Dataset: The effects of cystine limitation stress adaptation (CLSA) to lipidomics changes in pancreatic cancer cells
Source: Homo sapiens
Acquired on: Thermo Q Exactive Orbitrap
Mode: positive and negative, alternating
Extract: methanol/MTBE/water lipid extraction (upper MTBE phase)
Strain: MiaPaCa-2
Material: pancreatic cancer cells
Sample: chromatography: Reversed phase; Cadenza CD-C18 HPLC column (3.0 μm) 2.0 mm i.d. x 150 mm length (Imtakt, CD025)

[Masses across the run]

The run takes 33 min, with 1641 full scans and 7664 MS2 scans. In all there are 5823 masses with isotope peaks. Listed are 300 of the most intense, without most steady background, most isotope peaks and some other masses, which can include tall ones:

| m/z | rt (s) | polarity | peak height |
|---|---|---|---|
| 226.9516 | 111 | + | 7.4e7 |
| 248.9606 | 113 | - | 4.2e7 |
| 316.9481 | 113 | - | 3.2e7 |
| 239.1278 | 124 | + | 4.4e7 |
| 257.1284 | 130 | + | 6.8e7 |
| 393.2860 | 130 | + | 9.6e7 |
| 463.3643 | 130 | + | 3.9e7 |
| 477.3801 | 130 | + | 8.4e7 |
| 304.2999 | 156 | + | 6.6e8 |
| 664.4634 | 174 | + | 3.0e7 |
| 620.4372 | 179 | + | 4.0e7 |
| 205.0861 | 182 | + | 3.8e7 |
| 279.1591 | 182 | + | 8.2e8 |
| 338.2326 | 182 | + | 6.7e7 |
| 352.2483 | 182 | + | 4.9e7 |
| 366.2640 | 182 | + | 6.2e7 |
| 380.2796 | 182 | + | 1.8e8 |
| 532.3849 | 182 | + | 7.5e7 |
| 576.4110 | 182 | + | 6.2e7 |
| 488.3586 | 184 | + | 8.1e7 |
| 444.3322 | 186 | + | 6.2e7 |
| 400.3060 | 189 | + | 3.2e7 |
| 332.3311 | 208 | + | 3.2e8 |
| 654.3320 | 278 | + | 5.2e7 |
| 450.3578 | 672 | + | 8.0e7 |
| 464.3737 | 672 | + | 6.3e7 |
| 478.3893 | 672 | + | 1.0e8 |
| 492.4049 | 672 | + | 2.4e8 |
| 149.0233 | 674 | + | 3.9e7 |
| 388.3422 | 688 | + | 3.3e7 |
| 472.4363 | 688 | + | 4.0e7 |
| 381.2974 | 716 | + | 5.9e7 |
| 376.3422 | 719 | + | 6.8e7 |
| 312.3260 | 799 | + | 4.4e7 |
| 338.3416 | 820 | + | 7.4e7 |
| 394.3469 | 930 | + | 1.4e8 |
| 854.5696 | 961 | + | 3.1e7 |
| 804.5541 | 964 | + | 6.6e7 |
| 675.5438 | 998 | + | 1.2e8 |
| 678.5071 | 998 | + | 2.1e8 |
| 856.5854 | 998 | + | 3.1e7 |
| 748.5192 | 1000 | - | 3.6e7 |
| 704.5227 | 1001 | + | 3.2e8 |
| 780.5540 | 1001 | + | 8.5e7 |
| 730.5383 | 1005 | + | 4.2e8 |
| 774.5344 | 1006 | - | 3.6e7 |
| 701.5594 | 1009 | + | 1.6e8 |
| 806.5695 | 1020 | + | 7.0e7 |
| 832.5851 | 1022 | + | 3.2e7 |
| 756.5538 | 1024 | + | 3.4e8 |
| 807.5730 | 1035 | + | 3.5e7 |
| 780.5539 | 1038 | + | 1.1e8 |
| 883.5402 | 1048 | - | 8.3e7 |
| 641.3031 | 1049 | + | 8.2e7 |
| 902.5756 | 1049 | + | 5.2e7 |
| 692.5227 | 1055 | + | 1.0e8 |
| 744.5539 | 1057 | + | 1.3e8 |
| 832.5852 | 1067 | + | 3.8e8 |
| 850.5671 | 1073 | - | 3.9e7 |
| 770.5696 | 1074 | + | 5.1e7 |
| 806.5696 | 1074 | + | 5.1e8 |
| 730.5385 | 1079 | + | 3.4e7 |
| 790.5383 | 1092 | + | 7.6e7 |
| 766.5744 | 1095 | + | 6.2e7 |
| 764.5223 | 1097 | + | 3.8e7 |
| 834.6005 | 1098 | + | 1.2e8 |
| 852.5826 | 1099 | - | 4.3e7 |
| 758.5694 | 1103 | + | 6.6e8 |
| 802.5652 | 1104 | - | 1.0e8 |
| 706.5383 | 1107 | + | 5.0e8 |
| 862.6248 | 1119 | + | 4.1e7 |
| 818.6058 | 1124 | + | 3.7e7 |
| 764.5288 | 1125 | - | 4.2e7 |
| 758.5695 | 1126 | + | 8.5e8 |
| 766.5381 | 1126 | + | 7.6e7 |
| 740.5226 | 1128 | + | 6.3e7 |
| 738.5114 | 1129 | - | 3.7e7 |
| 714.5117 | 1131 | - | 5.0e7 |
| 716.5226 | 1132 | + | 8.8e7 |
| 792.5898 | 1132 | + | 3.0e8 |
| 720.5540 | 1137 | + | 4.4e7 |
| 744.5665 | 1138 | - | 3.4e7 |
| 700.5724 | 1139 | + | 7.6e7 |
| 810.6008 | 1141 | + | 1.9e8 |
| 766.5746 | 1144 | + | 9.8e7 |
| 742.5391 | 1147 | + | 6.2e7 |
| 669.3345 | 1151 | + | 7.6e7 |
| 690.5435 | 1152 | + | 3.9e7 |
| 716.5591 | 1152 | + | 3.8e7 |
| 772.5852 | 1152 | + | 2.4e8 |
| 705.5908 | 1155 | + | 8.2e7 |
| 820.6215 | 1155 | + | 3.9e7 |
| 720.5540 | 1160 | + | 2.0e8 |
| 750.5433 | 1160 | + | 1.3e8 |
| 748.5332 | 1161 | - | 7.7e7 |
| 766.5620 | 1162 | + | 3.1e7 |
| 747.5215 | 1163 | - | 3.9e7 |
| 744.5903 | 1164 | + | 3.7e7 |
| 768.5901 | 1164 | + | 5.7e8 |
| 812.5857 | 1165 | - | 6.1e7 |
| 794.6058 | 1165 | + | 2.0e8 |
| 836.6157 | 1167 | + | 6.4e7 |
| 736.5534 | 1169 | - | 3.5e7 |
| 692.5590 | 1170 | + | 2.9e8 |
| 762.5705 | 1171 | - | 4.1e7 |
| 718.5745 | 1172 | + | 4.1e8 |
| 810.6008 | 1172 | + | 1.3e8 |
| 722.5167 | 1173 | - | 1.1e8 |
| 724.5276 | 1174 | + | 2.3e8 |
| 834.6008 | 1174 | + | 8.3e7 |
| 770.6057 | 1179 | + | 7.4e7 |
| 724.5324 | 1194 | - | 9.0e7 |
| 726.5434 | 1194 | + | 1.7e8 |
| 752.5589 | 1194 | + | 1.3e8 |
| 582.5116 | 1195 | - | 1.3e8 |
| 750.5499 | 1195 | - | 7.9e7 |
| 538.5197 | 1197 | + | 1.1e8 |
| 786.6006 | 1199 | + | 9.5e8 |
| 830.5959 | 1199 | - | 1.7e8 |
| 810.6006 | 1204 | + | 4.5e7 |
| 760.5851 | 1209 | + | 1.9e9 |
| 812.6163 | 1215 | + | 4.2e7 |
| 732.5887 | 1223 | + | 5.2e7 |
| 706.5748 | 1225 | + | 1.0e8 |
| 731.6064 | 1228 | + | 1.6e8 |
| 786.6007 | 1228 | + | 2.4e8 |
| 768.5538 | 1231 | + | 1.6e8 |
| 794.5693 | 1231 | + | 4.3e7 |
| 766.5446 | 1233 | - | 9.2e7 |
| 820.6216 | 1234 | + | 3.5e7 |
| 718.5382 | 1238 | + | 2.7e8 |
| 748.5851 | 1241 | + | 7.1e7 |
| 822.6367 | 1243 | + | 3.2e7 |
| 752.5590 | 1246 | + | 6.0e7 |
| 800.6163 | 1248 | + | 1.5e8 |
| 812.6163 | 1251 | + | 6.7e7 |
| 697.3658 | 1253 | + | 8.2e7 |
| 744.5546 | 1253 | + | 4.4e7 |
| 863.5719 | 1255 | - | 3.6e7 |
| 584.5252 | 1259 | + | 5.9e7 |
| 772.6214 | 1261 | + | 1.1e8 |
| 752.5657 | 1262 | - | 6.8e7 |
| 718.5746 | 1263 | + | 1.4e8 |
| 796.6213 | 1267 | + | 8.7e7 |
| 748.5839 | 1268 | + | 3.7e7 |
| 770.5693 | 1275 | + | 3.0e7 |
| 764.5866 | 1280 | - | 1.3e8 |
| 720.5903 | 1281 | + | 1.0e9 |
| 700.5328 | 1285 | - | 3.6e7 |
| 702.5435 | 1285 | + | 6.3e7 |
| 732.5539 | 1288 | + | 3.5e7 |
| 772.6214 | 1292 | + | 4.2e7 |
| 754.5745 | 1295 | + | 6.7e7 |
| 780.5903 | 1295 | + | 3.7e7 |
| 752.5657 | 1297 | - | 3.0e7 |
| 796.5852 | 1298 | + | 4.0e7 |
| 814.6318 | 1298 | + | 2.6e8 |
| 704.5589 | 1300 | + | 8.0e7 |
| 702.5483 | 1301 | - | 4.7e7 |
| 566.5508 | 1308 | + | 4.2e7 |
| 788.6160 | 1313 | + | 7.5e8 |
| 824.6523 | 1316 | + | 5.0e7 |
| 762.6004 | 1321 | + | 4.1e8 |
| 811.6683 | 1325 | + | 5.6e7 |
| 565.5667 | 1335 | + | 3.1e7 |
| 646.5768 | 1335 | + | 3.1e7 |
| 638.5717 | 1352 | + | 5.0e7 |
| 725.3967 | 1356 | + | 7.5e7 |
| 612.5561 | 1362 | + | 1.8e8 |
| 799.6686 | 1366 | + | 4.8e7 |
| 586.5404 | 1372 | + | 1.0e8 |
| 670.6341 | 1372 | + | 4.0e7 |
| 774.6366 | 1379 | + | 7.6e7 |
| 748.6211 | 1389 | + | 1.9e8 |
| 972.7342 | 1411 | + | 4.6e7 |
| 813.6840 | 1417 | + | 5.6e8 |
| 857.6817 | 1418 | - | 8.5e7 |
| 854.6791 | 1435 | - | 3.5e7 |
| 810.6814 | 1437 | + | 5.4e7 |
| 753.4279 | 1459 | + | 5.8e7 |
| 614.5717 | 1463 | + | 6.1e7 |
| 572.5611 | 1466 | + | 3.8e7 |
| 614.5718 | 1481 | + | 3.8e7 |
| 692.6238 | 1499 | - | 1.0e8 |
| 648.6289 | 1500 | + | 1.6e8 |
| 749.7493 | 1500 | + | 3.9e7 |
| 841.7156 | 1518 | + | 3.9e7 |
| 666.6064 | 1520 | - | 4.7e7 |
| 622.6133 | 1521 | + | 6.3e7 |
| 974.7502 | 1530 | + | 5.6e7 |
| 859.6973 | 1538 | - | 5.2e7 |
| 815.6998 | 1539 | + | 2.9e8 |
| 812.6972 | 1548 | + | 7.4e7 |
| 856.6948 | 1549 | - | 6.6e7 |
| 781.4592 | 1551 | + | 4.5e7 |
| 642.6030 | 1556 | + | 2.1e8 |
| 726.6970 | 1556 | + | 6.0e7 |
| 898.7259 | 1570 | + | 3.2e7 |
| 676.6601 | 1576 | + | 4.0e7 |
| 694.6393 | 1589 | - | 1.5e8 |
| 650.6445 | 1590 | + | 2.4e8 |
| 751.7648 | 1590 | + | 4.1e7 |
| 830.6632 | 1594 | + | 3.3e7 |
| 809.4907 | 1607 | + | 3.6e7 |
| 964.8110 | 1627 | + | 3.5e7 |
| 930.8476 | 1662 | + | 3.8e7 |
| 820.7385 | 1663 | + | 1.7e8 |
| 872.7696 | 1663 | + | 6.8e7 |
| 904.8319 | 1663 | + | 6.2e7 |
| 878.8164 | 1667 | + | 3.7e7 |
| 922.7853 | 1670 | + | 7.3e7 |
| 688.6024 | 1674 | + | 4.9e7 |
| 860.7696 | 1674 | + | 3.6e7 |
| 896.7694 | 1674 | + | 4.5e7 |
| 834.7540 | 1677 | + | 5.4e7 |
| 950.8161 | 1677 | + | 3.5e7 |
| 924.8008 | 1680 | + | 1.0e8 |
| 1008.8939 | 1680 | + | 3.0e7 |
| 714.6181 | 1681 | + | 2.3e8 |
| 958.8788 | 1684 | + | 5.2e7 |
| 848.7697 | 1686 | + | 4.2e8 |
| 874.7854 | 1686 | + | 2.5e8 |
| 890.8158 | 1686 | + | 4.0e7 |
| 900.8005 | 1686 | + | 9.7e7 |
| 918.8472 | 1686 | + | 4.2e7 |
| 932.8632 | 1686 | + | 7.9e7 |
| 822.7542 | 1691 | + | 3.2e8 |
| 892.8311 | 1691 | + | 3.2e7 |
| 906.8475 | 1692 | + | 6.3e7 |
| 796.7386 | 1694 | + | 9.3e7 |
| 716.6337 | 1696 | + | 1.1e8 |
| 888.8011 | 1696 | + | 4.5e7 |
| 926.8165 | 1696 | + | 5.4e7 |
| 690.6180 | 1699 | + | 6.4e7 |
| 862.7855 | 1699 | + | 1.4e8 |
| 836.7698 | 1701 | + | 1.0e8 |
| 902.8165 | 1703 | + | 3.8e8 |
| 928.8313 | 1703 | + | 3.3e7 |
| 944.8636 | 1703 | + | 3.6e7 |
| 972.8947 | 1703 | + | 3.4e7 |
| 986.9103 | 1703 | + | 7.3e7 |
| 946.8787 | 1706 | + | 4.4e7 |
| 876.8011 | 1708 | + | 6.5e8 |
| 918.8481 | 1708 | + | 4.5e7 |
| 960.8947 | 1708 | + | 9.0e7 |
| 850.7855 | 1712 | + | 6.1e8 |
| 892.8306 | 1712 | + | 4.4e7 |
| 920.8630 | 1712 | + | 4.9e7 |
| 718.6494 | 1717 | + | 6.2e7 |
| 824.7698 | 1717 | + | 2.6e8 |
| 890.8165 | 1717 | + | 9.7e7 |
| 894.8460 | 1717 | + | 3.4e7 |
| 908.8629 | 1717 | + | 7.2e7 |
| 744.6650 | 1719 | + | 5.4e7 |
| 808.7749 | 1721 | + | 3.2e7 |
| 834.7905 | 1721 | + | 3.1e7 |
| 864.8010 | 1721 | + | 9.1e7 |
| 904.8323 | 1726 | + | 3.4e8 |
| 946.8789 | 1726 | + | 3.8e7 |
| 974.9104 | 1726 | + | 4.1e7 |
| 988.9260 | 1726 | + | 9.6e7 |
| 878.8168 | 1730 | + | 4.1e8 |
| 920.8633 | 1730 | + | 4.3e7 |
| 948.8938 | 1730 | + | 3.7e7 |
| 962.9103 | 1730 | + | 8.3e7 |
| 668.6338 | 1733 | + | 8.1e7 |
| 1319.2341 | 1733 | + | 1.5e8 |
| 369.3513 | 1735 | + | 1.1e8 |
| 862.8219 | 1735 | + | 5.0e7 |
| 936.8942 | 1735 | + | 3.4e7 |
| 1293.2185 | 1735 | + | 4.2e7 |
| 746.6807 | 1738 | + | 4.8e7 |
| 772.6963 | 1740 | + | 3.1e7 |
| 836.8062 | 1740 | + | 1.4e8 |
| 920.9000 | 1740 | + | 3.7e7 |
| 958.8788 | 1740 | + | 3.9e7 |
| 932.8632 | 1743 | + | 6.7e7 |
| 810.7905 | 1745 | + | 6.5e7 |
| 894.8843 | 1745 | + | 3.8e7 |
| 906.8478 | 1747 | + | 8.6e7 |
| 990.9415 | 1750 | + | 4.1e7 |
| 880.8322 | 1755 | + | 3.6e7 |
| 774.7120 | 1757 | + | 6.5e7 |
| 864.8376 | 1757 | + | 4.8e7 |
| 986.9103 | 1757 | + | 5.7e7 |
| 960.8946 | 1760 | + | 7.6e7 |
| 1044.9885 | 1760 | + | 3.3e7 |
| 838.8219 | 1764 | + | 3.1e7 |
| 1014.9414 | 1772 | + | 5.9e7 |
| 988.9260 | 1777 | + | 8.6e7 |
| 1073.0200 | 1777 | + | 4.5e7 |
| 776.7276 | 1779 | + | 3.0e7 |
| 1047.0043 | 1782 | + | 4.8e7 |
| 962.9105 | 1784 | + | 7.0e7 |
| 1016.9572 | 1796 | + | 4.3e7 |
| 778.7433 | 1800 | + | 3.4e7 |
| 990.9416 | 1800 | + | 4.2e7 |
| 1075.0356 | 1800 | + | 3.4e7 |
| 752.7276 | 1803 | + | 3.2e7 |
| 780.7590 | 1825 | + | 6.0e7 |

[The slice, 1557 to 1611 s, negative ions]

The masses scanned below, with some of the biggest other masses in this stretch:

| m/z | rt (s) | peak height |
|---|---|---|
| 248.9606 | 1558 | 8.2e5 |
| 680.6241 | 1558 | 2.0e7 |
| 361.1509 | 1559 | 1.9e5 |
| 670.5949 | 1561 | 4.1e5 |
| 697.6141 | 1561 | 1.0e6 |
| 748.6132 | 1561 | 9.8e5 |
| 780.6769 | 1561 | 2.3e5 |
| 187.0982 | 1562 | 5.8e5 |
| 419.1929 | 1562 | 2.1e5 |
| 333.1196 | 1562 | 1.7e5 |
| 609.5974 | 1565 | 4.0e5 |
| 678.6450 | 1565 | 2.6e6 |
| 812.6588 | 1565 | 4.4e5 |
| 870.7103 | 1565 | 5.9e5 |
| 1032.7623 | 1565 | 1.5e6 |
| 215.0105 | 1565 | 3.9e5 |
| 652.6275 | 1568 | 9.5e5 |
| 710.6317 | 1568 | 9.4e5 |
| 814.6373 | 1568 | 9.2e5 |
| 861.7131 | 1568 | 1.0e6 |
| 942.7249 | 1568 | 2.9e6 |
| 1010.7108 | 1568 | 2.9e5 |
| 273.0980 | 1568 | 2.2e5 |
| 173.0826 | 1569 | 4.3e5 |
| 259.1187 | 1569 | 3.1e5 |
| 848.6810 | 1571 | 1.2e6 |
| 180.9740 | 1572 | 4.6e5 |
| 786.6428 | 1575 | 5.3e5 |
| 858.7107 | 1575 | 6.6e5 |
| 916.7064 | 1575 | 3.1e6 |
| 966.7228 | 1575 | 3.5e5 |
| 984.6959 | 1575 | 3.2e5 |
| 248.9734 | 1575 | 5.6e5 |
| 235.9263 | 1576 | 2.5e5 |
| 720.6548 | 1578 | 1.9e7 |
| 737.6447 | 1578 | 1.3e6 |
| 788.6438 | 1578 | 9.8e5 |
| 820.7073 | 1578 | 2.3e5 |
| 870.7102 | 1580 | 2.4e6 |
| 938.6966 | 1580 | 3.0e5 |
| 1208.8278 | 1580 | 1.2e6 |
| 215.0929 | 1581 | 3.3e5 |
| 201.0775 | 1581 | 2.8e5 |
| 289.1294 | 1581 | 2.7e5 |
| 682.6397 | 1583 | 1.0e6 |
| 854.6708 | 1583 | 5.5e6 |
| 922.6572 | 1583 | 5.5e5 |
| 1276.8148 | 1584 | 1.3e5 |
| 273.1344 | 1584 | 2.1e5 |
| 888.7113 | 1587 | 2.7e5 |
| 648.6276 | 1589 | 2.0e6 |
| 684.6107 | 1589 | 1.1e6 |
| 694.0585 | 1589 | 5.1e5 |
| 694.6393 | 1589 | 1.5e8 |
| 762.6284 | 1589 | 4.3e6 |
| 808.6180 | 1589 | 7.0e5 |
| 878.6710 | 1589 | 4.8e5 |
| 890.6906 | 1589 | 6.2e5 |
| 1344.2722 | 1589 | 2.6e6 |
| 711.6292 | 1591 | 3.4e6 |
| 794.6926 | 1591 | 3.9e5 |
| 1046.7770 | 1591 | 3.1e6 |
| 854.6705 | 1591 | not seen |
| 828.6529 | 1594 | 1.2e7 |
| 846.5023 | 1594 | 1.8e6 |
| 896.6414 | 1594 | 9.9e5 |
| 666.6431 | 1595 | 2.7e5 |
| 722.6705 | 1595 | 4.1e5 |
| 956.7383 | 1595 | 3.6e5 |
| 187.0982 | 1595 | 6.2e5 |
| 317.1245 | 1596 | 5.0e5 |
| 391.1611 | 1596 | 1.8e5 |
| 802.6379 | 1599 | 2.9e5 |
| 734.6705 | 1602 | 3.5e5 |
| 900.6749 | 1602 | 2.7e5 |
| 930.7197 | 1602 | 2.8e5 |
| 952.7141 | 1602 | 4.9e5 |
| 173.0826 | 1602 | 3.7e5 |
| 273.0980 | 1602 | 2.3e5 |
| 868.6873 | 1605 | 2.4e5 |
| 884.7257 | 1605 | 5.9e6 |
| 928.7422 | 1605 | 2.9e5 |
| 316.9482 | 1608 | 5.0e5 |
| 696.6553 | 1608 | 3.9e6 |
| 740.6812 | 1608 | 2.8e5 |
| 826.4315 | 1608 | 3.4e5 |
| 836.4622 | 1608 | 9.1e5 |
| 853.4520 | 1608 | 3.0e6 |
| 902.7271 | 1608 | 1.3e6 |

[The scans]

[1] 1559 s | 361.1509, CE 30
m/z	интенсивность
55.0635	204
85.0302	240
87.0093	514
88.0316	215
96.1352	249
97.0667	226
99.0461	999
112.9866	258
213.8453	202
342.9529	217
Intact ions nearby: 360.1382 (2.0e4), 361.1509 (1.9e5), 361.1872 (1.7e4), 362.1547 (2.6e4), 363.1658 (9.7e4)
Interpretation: Small ions: 97.0667 C6H9O-, 87.0093 C3H3O3-, 85.0302 C4H5O2-. No confident formula. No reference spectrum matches.

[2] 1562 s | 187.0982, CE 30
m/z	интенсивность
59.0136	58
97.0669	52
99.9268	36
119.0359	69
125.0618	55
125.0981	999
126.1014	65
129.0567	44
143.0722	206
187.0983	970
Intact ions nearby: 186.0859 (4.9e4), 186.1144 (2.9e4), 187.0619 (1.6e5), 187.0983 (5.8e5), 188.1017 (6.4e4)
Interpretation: Tentative composition C9H15O4-. The call may need more than this one scan. Estimated probability 0.71.

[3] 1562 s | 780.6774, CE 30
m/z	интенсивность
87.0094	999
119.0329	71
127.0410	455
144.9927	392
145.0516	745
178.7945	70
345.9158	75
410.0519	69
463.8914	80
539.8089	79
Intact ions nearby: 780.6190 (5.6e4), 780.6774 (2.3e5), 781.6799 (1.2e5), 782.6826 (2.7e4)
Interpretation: Small ions: 127.0410 C6H7O3-, 87.0094 C3H3O3-. No confident formula. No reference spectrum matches.

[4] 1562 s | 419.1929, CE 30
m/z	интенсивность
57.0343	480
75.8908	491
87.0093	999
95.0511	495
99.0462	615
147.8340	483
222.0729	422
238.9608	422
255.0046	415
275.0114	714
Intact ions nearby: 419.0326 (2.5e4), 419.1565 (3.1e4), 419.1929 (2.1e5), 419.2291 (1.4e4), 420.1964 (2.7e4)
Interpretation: Tentative composition C19H31O10-. Some main peaks are unassigned, so the spectrum may be mixed.

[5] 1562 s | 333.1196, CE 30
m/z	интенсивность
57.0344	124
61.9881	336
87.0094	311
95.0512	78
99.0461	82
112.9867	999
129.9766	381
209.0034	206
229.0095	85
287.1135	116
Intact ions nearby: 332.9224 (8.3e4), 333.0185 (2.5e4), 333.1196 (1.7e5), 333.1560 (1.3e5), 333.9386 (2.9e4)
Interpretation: Small ions: 87.0094 C3H3O3-, 57.0344 C3H5O-. No confident formula. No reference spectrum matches. The spectrum may be mixed.

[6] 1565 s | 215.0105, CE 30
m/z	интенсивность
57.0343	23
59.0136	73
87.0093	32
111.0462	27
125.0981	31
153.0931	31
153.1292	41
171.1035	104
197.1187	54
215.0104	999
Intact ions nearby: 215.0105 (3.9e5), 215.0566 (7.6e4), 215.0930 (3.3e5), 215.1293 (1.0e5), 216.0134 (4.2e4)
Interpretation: Small ions: 87.0093 C3H3O3-, 59.0136 C2H3O2-, 57.0343 C3H5O-. No confident formula. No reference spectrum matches. The spectrum may be mixed.

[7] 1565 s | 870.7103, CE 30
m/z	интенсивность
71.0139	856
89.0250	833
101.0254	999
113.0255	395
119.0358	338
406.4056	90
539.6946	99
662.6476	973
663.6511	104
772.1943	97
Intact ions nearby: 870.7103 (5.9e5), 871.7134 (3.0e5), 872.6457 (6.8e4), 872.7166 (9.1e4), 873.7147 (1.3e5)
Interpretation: Small ions: 89.0250 C3H5O3-, 71.0139 C3H3O2-. Commonly read as 89.0250 (lactate), though other structures fit. No confident formula. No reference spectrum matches.

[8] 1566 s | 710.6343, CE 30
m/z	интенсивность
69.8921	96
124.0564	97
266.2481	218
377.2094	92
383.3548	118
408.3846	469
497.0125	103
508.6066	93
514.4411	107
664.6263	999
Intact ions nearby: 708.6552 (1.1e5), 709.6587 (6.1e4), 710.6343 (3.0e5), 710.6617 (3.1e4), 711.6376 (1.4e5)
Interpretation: Tentative composition C43H84NO6-. A better scan would help confirm this. Estimated probability 0.85.

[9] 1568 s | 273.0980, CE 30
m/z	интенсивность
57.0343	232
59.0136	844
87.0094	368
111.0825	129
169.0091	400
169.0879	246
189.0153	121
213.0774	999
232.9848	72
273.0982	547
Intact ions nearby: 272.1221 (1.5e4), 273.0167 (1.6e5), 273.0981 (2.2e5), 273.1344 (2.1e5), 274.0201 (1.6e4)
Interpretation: Peaks explained: 213.0774 C10H13O5-, 169.0879 C9H13O3-, 111.0825 C7H11O-, 87.0094 C3H3O3-, 59.0136 C2H3O2-, 57.0343 C3H5O-. The ion is C12H17O7-. Estimated probability 0.99.

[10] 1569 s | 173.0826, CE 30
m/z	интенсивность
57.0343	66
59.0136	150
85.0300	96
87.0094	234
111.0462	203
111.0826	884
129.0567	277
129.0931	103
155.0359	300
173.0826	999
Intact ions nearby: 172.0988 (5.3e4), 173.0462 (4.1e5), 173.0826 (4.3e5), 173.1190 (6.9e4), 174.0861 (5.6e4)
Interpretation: C8H13O4-; most likely C8H14O4 as [M-H]-. No structure assigned. Estimated probability 0.90.

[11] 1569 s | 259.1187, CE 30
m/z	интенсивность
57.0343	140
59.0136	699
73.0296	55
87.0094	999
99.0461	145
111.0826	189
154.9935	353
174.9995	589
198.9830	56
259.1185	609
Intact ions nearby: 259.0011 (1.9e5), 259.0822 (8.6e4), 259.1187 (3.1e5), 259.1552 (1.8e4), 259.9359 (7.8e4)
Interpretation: Tentative composition C12H19O6-. Estimated probability 0.82.

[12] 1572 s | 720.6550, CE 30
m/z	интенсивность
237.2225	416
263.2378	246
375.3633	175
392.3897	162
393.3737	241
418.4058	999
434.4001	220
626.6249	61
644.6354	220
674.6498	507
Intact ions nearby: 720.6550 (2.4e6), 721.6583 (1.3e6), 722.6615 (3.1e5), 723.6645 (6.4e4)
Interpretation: Neutral losses: CH2O2 to 674.6498. Candidate ion formulas, none certain: C44H87N3O2P-, score 0.18. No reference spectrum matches.

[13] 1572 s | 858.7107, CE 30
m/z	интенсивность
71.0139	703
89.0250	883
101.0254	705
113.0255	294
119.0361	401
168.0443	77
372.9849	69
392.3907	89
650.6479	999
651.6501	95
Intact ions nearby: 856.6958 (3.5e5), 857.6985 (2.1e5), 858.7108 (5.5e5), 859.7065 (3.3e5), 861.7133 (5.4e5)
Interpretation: Small ions: 89.0250 C3H5O3-, 71.0139 C3H3O2-. Commonly read as 89.0250 (lactate), though other structures fit. No confident formula. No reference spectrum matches.

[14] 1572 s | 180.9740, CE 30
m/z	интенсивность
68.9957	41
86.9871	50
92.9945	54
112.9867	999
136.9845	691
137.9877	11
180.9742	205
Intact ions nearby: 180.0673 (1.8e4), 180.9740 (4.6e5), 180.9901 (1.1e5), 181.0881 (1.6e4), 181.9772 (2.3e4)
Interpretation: Likely inorganic or metal-containing ion. Estimated probability 0.80.

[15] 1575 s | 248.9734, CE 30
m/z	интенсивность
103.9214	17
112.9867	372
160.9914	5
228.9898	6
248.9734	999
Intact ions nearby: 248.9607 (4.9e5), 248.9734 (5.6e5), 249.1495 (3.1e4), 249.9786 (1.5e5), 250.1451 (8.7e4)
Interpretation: Likely inorganic or metal-containing ion. Estimated probability 0.65.

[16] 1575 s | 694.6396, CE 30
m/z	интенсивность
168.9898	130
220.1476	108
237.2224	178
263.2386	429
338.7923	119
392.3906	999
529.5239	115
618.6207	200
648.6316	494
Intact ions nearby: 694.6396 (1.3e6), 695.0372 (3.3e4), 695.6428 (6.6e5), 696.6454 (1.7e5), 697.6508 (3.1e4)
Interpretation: The ion is C43H84NO5-. Estimated probability 1.00. Class: Sphingolipids.

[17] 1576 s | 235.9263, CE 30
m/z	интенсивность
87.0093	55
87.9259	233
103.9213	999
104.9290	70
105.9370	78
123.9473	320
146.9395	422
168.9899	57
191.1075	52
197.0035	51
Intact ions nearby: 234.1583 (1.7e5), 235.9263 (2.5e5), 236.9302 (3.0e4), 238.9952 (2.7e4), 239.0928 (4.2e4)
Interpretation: Likely inorganic or metal-containing ion. Estimated probability 0.80.

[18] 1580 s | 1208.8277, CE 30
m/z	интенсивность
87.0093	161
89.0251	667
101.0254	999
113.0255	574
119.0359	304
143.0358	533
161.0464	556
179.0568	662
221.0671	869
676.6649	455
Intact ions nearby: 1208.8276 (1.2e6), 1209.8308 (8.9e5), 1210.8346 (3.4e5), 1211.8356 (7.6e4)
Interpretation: [M+HCOO]- of C62H117NO18; a weak lead is CCCCCCCCCCCCCC=CC(O)C(COC1OC(COC2OC(CO)C(OC3OC(CO)C(O)C(O)C3O)C(O)C2O)C(O)C(O)C1O)NC(=O)CCCCCCCCCCCCCCCCCCCCCCCCC or something close to it. Estimated probability 0.52. Class: Sphingolipids.
Structure candidates for C62H117NO18 [M+HCOO]-, most likely first:
  8% CCCCCCCCCCCCCC=CC(O)C(COC1OC(COC2OC(CO)C(OC3OC(CO)C(O)C(O)C3O)C(O)C2O)C(O)C(O)C1O)NC(=O)CCCCCCCCCCCCCCCCCCCCCCCCC
  6% Gb3Cer d18:0/26:1, CCCCCCCCC=CCCCCCCCCCCCCCCCC(=O)NC(COC1OC(CO)C(OC2OC(CO)C(OC3OC(CO)C(O)C(O)C3O)C(O)C2O)C(O)C1O)C(O)CCCCCCCCCCCCCCC
  5% iGb3Cer d18:1/26:0, CCCCCCCCCCCCCC=CC(O)C(COC1OC(CO)C(OC2OC(CO)C(O)C(OC3OC(CO)C(O)C(O)C3O)C2O)C(O)C1O)NC(=O)CCCCCCCCCCCCCCCCCCCCCCCCC
  81% not listed

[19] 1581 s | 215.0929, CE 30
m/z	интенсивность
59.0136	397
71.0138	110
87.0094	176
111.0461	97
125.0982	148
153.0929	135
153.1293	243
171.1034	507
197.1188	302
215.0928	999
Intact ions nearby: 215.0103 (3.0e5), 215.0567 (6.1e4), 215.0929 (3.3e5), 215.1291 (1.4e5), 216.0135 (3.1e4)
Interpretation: The ion is C10H15O5-. Estimated probability 1.00.

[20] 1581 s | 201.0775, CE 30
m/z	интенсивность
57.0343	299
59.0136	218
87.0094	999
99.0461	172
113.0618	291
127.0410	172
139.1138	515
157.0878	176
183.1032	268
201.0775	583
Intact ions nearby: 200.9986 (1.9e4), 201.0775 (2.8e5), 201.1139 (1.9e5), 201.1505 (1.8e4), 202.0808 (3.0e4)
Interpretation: Neutral losses: CO2 to 157.0878. Tentative composition C9H13O5-. Estimated probability 0.85.

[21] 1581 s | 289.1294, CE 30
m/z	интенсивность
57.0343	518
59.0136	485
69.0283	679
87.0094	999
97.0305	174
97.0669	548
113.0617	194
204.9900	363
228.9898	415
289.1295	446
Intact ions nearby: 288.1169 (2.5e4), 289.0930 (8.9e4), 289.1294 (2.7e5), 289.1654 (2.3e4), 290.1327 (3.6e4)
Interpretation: Tentative composition C13H21O7-. Estimated probability 0.72.

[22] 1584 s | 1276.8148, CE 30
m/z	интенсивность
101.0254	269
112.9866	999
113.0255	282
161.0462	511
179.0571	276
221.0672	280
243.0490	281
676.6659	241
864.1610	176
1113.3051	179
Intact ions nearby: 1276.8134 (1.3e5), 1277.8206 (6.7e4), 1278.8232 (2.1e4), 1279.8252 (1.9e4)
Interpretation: The ion is C64H119NNaO22-. This ion alone may not settle the call. Estimated probability 0.92.

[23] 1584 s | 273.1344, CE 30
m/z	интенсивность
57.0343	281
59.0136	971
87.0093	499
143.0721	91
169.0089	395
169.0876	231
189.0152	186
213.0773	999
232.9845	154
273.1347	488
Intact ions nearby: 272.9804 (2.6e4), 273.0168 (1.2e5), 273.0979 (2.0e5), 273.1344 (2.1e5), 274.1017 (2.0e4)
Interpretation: The ion is C13H21O6-. Estimated probability 1.00.

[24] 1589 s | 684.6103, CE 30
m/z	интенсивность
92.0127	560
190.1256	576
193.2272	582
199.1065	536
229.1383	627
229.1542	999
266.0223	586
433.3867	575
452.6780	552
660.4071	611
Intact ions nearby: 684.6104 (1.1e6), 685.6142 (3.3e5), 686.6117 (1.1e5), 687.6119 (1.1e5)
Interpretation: This mass peaks at the same time as that of scan 16, and together they fit one molecule, C42H83NO3, as [M+HCOO]- there and [M+Cl]- here. The ion is then C42H83ClNO3-.

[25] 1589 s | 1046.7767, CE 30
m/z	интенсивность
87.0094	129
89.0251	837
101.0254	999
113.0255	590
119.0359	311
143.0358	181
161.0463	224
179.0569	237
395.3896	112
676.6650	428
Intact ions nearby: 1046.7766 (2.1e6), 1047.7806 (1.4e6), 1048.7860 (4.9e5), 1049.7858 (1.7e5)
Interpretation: Fragment formulas: 676.6650 C44H86NO3-, 113.0255 C5H5O3-, 101.0254 C4H5O3-, 89.0251 C3H5O3-. C57H108NO15-; most likely C56H107NO13 as [M+HCOO]-. No structure assigned. Estimated probability 0.92.

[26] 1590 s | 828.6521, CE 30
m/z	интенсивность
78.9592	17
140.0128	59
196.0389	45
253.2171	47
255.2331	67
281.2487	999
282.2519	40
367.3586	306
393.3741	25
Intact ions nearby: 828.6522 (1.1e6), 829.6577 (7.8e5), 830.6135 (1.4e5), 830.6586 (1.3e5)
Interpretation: Fragments: 367.3586 C24H47O2-, 281.2487 C18H33O2-, 255.2331 C16H31O2-. phosphatidylethanolamine; PE 18:1_24:0; C47H92NO8P; [M-H]-.

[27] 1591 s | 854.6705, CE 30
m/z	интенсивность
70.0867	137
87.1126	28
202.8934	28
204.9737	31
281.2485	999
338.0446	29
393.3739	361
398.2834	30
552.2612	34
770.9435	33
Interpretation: Tentative composition C49H93NO8P-. Estimated probability 0.78.

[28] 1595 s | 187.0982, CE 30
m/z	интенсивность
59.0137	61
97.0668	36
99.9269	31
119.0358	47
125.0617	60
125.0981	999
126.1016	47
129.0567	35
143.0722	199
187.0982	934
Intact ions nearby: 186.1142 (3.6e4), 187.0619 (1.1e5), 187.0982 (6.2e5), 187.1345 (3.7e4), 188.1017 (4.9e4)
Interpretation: Tentative composition C9H15O4-. The call may need more than this one scan. Estimated probability 0.71.

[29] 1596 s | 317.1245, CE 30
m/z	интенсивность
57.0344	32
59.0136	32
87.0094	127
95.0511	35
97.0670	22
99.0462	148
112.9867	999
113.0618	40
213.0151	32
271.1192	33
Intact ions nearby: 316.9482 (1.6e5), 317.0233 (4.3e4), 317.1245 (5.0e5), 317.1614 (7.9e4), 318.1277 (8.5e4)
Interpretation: Tentative composition C14H21O8-. The call may need more than this one scan.

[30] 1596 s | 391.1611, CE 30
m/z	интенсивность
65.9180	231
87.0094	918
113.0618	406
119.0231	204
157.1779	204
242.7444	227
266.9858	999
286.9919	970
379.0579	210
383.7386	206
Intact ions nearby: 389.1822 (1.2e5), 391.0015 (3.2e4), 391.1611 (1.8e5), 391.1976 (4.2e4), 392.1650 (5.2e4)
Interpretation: Small ions: 87.0094 C3H3O3-. No confident formula. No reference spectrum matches.

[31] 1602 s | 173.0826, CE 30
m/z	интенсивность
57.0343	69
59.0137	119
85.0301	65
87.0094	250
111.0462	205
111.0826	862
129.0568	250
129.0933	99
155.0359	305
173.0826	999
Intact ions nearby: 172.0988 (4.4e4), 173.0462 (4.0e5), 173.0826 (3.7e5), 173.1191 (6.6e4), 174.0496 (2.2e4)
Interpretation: C8H13O4-; most likely C8H14O4 as [M-H]-. No structure assigned. Estimated probability 0.90.

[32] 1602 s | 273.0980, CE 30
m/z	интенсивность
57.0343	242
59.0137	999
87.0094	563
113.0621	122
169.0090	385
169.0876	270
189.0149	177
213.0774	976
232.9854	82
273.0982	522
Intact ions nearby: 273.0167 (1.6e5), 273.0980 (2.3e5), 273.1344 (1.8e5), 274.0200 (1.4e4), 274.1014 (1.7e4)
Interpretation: The ion is C12H17O7-. Estimated probability 0.99.

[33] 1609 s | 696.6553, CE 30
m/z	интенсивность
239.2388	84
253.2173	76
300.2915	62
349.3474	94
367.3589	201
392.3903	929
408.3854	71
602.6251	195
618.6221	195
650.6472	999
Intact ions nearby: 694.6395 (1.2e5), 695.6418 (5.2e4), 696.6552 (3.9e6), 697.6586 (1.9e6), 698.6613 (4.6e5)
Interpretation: C42H85NO3, [M+HCOO]-: Cer 42:0;O2 or an isomer (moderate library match). (ceramide)

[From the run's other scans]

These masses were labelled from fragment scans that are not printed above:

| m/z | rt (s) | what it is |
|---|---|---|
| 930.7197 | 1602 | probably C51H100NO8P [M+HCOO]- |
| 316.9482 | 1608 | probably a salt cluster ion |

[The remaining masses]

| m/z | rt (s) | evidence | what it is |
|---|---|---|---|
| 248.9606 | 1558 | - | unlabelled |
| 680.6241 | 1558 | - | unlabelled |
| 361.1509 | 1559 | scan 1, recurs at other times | unlabelled (perhaps background, or a peak's tail) |
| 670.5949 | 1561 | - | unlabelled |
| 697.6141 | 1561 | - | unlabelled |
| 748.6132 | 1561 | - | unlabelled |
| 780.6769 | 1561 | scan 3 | unlabelled |
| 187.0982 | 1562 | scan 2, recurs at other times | tentatively C9H15O4- (perhaps background, or a peak's tail) |
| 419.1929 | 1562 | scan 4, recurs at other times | tentatively C19H31O10- (the spectrum may be mixed) (perhaps background, or a peak's tail) |
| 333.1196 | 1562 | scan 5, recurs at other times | unlabelled (perhaps background, or a peak's tail) |
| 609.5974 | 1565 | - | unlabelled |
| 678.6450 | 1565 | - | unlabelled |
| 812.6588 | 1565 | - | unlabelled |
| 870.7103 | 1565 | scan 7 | unlabelled |
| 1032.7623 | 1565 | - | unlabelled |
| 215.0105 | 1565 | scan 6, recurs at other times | unlabelled (perhaps background, or a peak's tail) |
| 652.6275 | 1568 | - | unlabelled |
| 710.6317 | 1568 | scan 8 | tentatively C43H84NO6- |
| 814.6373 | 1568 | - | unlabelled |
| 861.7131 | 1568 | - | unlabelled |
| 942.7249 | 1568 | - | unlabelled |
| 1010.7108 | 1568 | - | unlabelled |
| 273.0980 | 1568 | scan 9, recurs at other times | C12H17O7- (perhaps background, or a peak's tail) |
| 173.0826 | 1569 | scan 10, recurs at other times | probably C8H14O4 [M-H]- (perhaps background, or a peak's tail) |
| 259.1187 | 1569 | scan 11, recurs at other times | tentatively C12H19O6- (perhaps background, or a peak's tail) |
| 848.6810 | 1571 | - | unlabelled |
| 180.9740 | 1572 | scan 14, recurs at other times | probably an inorganic or metal-containing ion (perhaps background, or a peak's tail) |
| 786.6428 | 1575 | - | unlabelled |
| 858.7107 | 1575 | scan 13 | unlabelled |
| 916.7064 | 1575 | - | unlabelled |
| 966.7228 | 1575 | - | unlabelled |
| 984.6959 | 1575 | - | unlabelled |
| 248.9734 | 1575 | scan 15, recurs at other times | probably an inorganic or metal-containing ion (perhaps background, or a peak's tail) |
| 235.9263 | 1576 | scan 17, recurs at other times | probably an inorganic or metal-containing ion (perhaps background, or a peak's tail) |
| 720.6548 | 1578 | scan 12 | unlabelled |
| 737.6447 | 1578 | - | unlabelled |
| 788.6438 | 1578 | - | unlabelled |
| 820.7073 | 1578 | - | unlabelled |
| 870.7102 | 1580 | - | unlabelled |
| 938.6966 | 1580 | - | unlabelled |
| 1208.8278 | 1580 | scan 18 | tentatively CCCCCCCCCCCCCC=CC(O)C(COC1OC(COC2OC(CO)C(OC3OC(CO)C(O)C(O)C3O)C(O)C2O)C(O)C(O)C1O)NC(=O)CCCCCCCCCCCCCCCCCCCCCCCCC or an isomer, C62H117NO18 [M+HCOO]- |
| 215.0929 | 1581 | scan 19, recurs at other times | C10H15O5- (perhaps background, or a peak's tail) |
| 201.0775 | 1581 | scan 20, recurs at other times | tentatively C9H13O5- (perhaps background, or a peak's tail) |
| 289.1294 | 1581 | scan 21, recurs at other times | tentatively C13H21O7- (perhaps background, or a peak's tail) |
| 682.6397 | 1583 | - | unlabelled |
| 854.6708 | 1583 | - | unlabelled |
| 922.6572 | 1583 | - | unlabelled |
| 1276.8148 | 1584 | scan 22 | probably C64H119NNaO22- |
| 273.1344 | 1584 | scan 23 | C13H21O6- |
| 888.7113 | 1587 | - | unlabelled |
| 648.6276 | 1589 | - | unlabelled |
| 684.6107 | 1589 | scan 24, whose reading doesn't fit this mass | unlabelled |
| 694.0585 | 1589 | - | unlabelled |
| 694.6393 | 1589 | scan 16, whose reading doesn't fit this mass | unlabelled |
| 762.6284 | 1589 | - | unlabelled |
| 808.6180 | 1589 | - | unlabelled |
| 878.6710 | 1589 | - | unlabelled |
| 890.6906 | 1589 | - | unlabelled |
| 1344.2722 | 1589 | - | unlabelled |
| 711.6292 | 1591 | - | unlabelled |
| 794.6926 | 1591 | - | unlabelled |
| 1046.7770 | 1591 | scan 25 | probably C56H107NO13 [M+HCOO]- |
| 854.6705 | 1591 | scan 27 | tentatively C49H93NO8P- (not in the survey scan, so doubtful) |
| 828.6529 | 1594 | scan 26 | PE 18:1_24:0, C47H92NO8P [M-H]- |
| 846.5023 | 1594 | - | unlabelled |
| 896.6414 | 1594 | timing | probably [M-H+HCOONa]- of the molecule that gives 828.6529 (PE 18:1_24:0) |
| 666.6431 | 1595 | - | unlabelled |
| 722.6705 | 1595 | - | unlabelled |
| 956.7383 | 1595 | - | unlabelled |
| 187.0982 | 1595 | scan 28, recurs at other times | tentatively C9H15O4- (perhaps background, or a peak's tail) |
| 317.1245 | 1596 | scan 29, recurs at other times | tentatively C14H21O8- (perhaps background, or a peak's tail) |
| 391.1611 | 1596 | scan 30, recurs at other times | unlabelled (perhaps background, or a peak's tail) |
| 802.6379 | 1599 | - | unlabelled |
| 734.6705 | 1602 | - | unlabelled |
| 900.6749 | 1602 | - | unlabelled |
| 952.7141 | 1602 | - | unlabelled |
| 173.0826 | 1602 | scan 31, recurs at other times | probably C8H14O4 [M-H]- (perhaps background, or a peak's tail) |
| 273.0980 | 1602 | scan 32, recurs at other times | C12H17O7- (perhaps background, or a peak's tail) |
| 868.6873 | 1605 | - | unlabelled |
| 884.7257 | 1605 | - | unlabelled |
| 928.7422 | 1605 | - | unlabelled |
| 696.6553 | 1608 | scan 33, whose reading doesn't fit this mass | unlabelled |
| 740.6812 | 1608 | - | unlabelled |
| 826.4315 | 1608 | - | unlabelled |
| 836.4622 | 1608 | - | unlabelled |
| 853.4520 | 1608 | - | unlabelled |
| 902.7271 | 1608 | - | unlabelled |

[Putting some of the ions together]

- At 1594 s, 2 masses probably come from one molecule, PE 18:1_24:0 (C47H92NO8P): 828.6529 [M-H]- and 896.6414 [M-H+HCOONa]-.